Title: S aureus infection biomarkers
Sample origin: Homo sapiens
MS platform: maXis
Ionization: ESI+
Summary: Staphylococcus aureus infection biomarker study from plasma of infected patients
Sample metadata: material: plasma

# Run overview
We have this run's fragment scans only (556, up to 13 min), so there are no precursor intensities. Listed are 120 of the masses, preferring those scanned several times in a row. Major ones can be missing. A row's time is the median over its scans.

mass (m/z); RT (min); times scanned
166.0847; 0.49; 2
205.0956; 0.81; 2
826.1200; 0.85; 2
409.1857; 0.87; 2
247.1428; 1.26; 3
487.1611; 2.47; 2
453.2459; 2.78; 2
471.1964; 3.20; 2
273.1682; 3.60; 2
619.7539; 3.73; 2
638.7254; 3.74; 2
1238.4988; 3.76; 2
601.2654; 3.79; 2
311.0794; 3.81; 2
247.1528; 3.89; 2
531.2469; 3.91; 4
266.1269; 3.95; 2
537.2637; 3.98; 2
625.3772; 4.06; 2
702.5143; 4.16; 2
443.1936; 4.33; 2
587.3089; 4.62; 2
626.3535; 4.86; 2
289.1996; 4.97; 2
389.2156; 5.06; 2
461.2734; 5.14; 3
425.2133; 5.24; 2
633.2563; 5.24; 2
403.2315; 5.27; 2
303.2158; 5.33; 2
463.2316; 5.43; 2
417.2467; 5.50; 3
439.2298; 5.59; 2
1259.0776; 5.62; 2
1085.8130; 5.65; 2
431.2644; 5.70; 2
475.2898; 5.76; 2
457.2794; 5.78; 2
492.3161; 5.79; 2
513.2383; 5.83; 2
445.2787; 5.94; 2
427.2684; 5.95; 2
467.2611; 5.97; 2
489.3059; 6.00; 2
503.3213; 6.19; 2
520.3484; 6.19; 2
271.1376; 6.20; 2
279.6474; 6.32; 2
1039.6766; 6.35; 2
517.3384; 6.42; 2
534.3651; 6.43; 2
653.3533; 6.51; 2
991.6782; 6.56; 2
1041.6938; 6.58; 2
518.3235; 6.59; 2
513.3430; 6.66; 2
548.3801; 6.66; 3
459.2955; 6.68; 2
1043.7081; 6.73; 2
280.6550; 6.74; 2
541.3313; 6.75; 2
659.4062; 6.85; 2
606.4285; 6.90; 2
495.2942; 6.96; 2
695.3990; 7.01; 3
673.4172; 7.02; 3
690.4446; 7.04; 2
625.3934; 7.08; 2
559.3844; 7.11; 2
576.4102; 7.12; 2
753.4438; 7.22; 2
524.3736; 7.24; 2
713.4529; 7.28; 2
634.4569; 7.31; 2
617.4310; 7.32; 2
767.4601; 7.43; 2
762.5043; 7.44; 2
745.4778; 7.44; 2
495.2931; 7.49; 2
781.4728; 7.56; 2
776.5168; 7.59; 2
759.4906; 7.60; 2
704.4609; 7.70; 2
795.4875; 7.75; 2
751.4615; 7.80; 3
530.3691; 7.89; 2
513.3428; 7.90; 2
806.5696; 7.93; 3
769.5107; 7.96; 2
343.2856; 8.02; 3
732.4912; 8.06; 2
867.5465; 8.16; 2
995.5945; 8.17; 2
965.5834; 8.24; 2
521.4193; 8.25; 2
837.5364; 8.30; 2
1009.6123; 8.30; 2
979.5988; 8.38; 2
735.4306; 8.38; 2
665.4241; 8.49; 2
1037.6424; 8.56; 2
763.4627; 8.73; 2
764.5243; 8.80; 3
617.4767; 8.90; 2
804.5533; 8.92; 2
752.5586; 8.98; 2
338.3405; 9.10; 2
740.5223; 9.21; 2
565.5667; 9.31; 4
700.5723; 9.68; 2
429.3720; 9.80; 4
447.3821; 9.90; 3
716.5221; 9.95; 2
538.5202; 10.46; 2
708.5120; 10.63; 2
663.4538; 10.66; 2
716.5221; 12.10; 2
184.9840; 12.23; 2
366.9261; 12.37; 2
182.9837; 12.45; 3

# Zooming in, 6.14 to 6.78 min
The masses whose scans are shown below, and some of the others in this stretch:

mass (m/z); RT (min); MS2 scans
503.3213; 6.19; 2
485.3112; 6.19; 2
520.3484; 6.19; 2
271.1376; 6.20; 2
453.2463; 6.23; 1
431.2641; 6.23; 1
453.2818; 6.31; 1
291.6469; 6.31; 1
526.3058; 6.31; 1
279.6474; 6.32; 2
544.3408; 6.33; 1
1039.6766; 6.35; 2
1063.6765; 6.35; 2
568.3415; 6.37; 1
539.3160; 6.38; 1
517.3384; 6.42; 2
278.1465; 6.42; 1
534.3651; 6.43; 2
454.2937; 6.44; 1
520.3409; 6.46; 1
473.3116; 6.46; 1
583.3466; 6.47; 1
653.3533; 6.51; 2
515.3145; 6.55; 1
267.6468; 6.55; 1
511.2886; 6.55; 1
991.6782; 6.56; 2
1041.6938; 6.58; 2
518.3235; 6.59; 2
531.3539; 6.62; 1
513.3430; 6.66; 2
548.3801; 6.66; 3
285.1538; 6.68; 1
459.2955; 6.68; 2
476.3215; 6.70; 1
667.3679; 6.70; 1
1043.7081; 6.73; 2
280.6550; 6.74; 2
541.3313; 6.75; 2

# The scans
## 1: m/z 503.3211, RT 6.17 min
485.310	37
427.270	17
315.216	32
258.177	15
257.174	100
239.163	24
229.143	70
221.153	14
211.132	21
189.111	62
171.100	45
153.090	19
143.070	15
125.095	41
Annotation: Ion formula probably C26H47O9+.
Assigned peaks: 125.095: C8H13O+; 143.070: C7H11O3+; 153.090: C9H13O2+; 171.100: C9H15O3+; 189.111: C9H17O4+; 211.132: C12H19O3+; 221.153: C14H21O2+; 229.143: C12H21O4+; 239.163: C14H23O3+; 257.174: C14H25O4+; 315.216: C17H31O5+; 427.270: C23H39O7+ (C3H8O2 lost); 485.310: C26H45O8+ (H2O lost)

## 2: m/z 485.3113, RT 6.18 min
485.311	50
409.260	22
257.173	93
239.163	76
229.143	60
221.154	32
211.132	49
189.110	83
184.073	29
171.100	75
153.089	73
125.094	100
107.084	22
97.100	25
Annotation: Ion formula probably C26H45O8+.
Assigned peaks: 97.100: C7H13+; 107.084: C8H11+; 125.094: C8H13O+; 153.089: C9H13O2+; 171.100: C9H15O3+; 189.110: C9H17O4+; 211.132: C12H19O3+; 221.154: C14H21O2+; 229.143: C12H21O4+; 239.163: C14H23O3+; 257.173: C14H25O4+; 485.311: C26H45O8+ (precursor)

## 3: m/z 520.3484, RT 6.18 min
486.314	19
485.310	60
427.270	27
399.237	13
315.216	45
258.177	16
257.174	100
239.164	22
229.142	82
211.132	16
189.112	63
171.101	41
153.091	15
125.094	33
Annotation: Ion formula probably C26H50NO9+.
Assigned peaks: 125.094: C8H13O+; 153.091: C9H13O2+; 171.101: C9H15O3+; 189.112: C9H17O4+; 211.132: C12H19O3+; 229.142: C12H21O4+; 239.164: C14H23O3+; 257.174: C14H25O4+; 315.216: C17H31O5+; 427.270: C23H39O7+; 485.310: C26H45O8+ (H2O + NH3 lost)

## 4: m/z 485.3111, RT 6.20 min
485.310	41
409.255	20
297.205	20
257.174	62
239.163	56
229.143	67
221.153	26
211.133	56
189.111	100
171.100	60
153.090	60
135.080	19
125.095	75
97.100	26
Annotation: Ion formula probably C26H45O8+.
Assigned peaks: 97.100: C7H13+; 125.095: C8H13O+; 135.080: C9H11O+; 153.090: C9H13O2+; 171.100: C9H15O3+; 189.111: C9H17O4+; 211.133: C12H19O3+; 221.153: C14H21O2+; 229.143: C12H21O4+; 239.163: C14H23O3+; 257.174: C14H25O4+; 297.205: C17H29O4+; 409.255: C23H37O6+ (C3H8O2 lost); 485.310: C26H45O8+ (precursor)

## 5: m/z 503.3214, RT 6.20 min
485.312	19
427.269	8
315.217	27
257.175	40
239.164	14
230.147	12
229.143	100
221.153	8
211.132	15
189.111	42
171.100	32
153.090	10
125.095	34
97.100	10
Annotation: Likely formula C26H46O9 ([M+H]+, ion C26H47O9+).
Assigned peaks: 97.100: C7H13+; 125.095: C8H13O+; 153.090: C9H13O2+; 171.100: C9H15O3+; 189.111: C9H17O4+; 211.132: C12H19O3+; 221.153: C14H21O2+; 229.143: C12H21O4+; 239.164: C14H23O3+; 257.175: C14H25O4+; 315.217: C17H31O5+; 427.269: C23H39O7+ (C3H8O2 lost); 485.312: C26H45O8+ (H2O lost)

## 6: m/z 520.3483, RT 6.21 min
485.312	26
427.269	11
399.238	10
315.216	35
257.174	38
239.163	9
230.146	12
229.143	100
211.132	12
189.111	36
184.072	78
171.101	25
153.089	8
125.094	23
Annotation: Comes out with scan 5, and together they fit one molecule, C26H46O9, as [M+H]+ there and [M+NH4]+ here. From this scan alone: Precursor loses H2O + NH3 to 485.312. No confident formula. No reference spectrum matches.

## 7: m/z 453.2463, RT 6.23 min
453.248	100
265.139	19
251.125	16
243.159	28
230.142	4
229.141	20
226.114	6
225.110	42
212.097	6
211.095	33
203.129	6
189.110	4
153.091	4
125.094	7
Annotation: Likely formula C22H38O8 ([M+Na]+, ion C22H38NaO8+). Another ion of the same compound would help confirm this.
Assigned peaks: 153.091: C9H13O2+; 189.110: C9H17O4+; 211.095: C11H15O4+; 243.159: C13H23O4+

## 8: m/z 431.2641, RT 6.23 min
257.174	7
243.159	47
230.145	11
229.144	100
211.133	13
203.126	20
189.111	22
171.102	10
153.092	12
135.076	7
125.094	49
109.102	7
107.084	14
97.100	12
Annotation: Comes out with scan 7, and together they fit one molecule, C22H38O8, as [M+Na]+ there and [M+H]+ here. That would make the ion C22H39O8+.
Structure candidates for C22H38O8 [M+H]+, most likely first: CC(C)(COC(=O)CCCCCCCC(=O)O)COC(=O)CCCCCCC(=O)O (in silico), p=15%; other, p=85%
Assigned peaks: 97.100: C7H13+; 107.084: C8H11+; 109.102: C8H13+; 125.094: C8H13O+; 153.092: C9H13O2+; 171.102: C9H15O3+; 189.111: C9H17O4+; 203.126: C10H19O4+; 211.133: C12H19O3+; 229.144: C12H21O4+; 243.159: C13H23O4+; 257.174: C14H25O4+

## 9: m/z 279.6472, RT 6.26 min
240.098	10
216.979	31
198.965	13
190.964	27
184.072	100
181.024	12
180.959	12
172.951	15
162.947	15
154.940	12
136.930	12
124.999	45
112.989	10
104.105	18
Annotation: No confident formula. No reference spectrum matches.

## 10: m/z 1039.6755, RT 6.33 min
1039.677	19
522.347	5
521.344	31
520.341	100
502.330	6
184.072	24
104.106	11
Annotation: Ion formula probably C52H101N2O14P2+. Some main peaks are unassigned, so the spectrum may be mixed.

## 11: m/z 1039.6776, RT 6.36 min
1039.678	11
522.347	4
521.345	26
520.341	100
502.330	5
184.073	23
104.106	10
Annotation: Ion formula probably C52H101N2O14P2+. Some main peaks are unassigned, so the spectrum may be mixed.

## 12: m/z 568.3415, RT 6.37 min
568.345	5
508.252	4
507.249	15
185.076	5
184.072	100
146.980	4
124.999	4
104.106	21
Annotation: Likely the lipid LPC 22:6 (C30H50NO7P, [M+H]+).
Assigned peaks: 104.106: C5H14NO+; 124.999: C2H6O4P+

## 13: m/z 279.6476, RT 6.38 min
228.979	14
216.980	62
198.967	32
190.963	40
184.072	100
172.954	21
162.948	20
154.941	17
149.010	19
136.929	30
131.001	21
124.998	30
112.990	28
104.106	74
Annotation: No confident formula. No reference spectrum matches.

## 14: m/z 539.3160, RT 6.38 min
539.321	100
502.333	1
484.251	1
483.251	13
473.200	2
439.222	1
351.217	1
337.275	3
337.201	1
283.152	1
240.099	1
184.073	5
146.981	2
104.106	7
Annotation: Likely formula C26H49N2O6P ([M+Na]+, ion C26H49N2NaO6P+). Another ion of the same compound would help confirm this.
Assigned peaks: 104.106: C5H14NO+; 483.251: C22H41N2NaO6P+ (C4H8 lost); 539.321: C26H49N2NaO6P+ (precursor)

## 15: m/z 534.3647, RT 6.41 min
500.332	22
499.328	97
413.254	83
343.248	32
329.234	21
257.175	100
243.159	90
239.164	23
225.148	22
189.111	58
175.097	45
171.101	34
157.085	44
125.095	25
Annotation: Ion formula probably C27H52NO9+.
Assigned peaks: 125.095: C8H13O+; 157.085: C8H13O3+; 171.101: C9H15O3+; 175.097: C8H15O4+; 189.111: C9H17O4+; 225.148: C13H21O3+; 239.164: C14H23O3+; 343.248: C19H35O5+; 499.328: C27H47O8+ (H2O + NH3 lost)

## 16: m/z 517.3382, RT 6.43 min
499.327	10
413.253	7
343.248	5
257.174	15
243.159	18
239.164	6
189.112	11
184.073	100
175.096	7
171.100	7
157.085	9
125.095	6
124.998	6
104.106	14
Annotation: Likely formula C26H49N2O6P ([M+H]+, ion C26H50N2O6P+).
Assigned peaks: 104.106: C5H14NO+; 125.095: C8H13O+; 157.085: C8H13O3+; 171.100: C9H15O3+; 413.253: C21H38N2O4P+; 499.327: C26H48N2O5P+ (H2O lost)

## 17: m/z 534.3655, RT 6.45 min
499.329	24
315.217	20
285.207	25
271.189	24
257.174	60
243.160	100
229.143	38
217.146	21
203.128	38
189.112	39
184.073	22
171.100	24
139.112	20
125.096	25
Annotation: Appears at about the same time as scan 16, and the two masses fit one molecule, C26H49N2O6P, as [M+H]+ there and [M+NH4]+ here. Without that clue: Ion formula probably C27H52NO9+.
Assigned peaks: 125.096: C8H13O+; 139.112: C9H15O+; 171.100: C9H15O3+; 189.112: C9H17O4+; 203.128: C10H19O4+; 229.143: C12H21O4+; 257.174: C14H25O4+; 271.189: C15H27O4+; 315.217: C17H31O5+

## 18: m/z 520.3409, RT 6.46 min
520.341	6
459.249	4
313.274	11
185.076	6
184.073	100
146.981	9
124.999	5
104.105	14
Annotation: A weak lead: LPC 18:2, C26H50NO7P, [M+H]+.
Assigned peaks: 104.105: C5H14NO+; 124.999: C2H6O4P+; 313.274: C19H37O3+; 520.341: C26H51NO7P+ (precursor)

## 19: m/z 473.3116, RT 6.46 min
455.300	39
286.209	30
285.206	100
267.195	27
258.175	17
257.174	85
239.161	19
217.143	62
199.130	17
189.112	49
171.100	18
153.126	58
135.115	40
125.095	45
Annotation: Precursor loses H2O to 455.300. Tentative formulas, best first: C25H45O8+, score 0.85; C26H41N4O4+, score 0.09. Top candidate: [M+H]+ of C25H44O8. Assuming C25H45O8+: assigned product ions: 455.300 C25H43O7+, 285.206 C16H29O4+, 267.195 C16H27O3+, 257.174 C14H25O4+, 239.161 C14H23O3+, 217.143 C11H21O4+, 199.130 C11H19O3+, 189.112 C9H17O4+, 171.100 C9H15O3+, 153.126 C10H17O+, 135.115 C10H15+, 125.095 C8H13O+. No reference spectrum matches.

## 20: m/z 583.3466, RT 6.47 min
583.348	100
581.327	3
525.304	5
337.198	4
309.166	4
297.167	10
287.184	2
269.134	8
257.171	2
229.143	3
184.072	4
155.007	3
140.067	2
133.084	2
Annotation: No confident formula. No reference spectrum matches.

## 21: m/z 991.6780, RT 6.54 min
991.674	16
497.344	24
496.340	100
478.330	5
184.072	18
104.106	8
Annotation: Ion formula C48H101N2O14P2+; adduct and structure open. A better scan would help confirm this.
Assigned peaks: 104.106: C5H14NO+; 991.674: C48H101N2O14P2+ (precursor)

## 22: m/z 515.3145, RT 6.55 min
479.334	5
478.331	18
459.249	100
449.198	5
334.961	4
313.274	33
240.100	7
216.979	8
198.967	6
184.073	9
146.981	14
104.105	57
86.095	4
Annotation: Precursor loses C4H8 to 459.249. Fragments with one fitting formula: 104.105 C5H14NO+. Commonly read as 104.105 (choline), though other structures fit. No confident formula. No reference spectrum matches.

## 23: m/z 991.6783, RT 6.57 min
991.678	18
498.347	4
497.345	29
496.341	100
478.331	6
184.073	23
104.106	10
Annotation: Ion formula C48H101N2O14P2+; adduct and structure open. A better scan would help confirm this.
Assigned peaks: 104.106: C5H14NO+

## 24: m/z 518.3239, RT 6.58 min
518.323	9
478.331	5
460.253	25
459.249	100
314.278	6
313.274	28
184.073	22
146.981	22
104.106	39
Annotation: C24H50NO7P, [M+Na]+: LPC 16:0 or an isomer (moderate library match).
Assigned peaks: 104.106: C5H14NO+; 146.981: C2H5NaO4P+; 459.249: C21H41NaO7P+ (C3H9N lost); 518.323: C24H50NNaO7P+ (precursor)

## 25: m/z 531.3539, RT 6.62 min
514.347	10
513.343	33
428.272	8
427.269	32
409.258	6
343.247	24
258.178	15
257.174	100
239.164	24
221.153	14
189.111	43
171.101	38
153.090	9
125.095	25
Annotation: Ion formula probably C28H51O9+.
Structure candidates for C28H50O9 [M+H]+, most likely first: CC(C)(CO)COC(=O)CCCCCCCC(=O)OCC(C)(C)COC(=O)CCCCCCCC(=O)O (in silico), p=10%; other, p=90%
Assigned peaks: 125.095: C8H13O+; 153.090: C9H13O2+; 171.101: C9H15O3+; 189.111: C9H17O4+; 221.153: C14H21O2+; 239.164: C14H23O3+; 257.174: C14H25O4+; 343.247: C19H35O5+; 427.269: C23H39O7+; 513.343: C28H49O8+ (H2O lost)

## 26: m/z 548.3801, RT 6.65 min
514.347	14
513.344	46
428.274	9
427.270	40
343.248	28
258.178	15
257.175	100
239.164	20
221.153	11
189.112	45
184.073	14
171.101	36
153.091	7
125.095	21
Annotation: Ion formula probably C28H54NO9+.
Assigned peaks: 125.095: C8H13O+; 153.091: C9H13O2+; 171.101: C9H15O3+; 189.112: C9H17O4+; 221.153: C14H21O2+; 239.164: C14H23O3+; 343.248: C19H35O5+; 513.344: C28H49O8+ (H2O + NH3 lost)

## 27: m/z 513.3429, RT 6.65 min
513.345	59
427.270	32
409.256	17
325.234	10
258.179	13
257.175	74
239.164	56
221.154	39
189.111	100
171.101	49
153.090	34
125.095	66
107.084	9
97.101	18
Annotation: Possibly a dimer of the ion at 257.175. Tentative formulas, best first: C28H49O8+, score 0.56. Top candidate: [M+H]+ of C28H48O8. Assuming C28H49O8+: assigned ions: 427.270 C23H39O7+, 409.256 C23H37O6+, 325.234 C19H33O4+, 257.175 C14H25O4+, 239.164 C14H23O3+, 221.154 C14H21O2+, 189.111 C9H17O4+, 171.101 C9H15O3+, 153.090 C9H13O2+, 125.095 C8H13O+, 107.084 C8H11+, 97.101 C7H13+. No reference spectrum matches.

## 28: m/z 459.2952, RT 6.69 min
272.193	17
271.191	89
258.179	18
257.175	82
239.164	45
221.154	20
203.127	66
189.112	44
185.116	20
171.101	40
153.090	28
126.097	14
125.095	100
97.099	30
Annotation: Likely formula C24H42O8 ([M+H]+, ion C24H43O8+). Class: Fatty Acyls.
Structure candidates for C24H42O8 [M+H]+, most likely first: COC(=O)CCCCCCCC(=O)OCC(C)(C)COC(=O)CCCCCCCC(=O)O (in silico), p=19%; other, p=81%
Assigned peaks: 97.099: C7H13+; 125.095: C8H13O+; 153.090: C9H13O2+; 171.101: C9H15O3+; 185.116: C10H17O3+; 189.112: C9H17O4+; 203.127: C10H19O4+; 221.154: C14H21O2+; 239.164: C14H23O3+; 257.175: C14H25O4+; 271.191: C15H27O4+

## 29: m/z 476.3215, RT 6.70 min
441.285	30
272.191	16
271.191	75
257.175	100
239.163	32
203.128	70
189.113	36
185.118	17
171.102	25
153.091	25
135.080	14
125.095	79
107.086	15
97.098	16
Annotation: Appears at about the same time as scan 28, and the two masses fit one molecule, C24H42O8, as [M+H]+ there and [M+NH4]+ here. So this ion is probably C24H46NO8+.
Assigned peaks: 107.086: C8H11+; 125.095: C8H13O+; 135.080: C9H11O+; 153.091: C9H13O2+; 171.102: C9H15O3+; 203.128: C10H19O4+; 239.163: C14H23O3+; 271.191: C15H27O4+; 441.285: C24H41O7+ (H2O + NH3 lost)

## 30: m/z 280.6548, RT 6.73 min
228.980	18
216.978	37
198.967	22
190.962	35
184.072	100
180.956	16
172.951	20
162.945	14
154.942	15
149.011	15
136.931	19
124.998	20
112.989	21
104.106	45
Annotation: No confident formula. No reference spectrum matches.

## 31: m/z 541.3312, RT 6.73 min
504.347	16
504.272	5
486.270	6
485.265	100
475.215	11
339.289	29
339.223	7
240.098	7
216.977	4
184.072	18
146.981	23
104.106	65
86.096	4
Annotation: Precursor loses C4H8 to 485.265. Fragments with one fitting formula: 104.106 C5H14NO+. Commonly read as 104.106 (choline), though other structures fit. No confident formula. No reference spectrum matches.

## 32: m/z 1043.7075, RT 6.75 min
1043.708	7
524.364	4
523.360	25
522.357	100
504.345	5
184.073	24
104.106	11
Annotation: Ion formula C52H105N2O14P2+; adduct and structure open. Some main peaks are unassigned, so the spectrum may be mixed.

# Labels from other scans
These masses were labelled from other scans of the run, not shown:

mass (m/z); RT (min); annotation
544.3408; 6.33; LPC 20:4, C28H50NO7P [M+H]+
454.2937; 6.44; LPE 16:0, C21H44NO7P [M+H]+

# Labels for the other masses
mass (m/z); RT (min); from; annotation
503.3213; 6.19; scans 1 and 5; probably C26H46O9 [M+H]+
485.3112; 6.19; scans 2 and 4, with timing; probably [M+H-H2O]+ of the molecule that gives 503.3213 (C26H46O9)
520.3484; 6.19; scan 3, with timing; probably [M+NH4]+ of the molecule that gives 503.3213 (C26H46O9)
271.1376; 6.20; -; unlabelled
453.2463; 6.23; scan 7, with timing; probably [M+Na]+ of the molecule that gives 431.2641 (C22H38O8)
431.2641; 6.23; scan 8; probably C22H38O8 [M+H]+
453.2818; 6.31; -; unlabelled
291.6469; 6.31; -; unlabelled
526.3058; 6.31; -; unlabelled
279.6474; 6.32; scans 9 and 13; unlabelled
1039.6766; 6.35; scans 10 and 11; tentatively C52H101N2O14P2+ (the spectrum may be mixed)
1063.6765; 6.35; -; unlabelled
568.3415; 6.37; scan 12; likely LPC 22:6, C30H50NO7P [M+H]+
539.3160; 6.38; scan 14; probably C26H49N2O6P [M+Na]+
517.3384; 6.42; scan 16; probably C26H49N2O6P [M+H]+
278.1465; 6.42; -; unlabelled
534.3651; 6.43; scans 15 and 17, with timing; tentatively C27H52NO9+, though it may just be [M+NH4]+ of the molecule that gives 517.3384 (C26H49N2O6P)
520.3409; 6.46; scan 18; tentatively LPC 18:2, C26H50NO7P [M+H]+
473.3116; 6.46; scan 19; unlabelled
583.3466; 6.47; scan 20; unlabelled
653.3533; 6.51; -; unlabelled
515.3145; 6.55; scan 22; unlabelled
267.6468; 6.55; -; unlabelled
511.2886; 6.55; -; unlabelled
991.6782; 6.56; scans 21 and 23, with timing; probably [2M+H]+ of the molecule that gives 518.3235 (tentatively LPC 16:0 or an isomer)
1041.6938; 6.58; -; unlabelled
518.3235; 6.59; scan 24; tentatively LPC 16:0 or an isomer, C24H50NO7P [M+Na]+
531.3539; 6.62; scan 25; tentatively C28H51O9+
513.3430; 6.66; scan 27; unlabelled
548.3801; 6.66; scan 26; tentatively C28H54NO9+
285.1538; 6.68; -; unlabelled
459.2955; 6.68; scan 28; probably C24H42O8 [M+H]+
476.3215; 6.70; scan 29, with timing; probably [M+NH4]+ of the molecule that gives 459.2955 (C24H42O8)
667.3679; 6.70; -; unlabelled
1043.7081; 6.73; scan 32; probably C52H105N2O14P2+ (the spectrum may be mixed)
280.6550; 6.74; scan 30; unlabelled
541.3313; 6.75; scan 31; unlabelled

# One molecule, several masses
- At 6.19 min, 3 masses probably come from one molecule, C26H46O9: 503.3213 [M+H]+, 520.3484 [M+NH4]+ and 485.3112 [M+H-H2O]+.
- At 6.23 min, 2 masses probably come from one molecule, C22H38O8: 431.2641 [M+H]+ and 453.2463 [M+Na]+.
- At 6.59 min, 2 masses probably come from one molecule, tentatively LPC 16:0 or an isomer (C24H50NO7P): 518.3235 [M+Na]+ and 991.6782 [2M+H]+.
- At 6.68 min, 2 masses probably come from one molecule, C24H42O8: 459.2955 [M+H]+ and 476.3215 [M+NH4]+.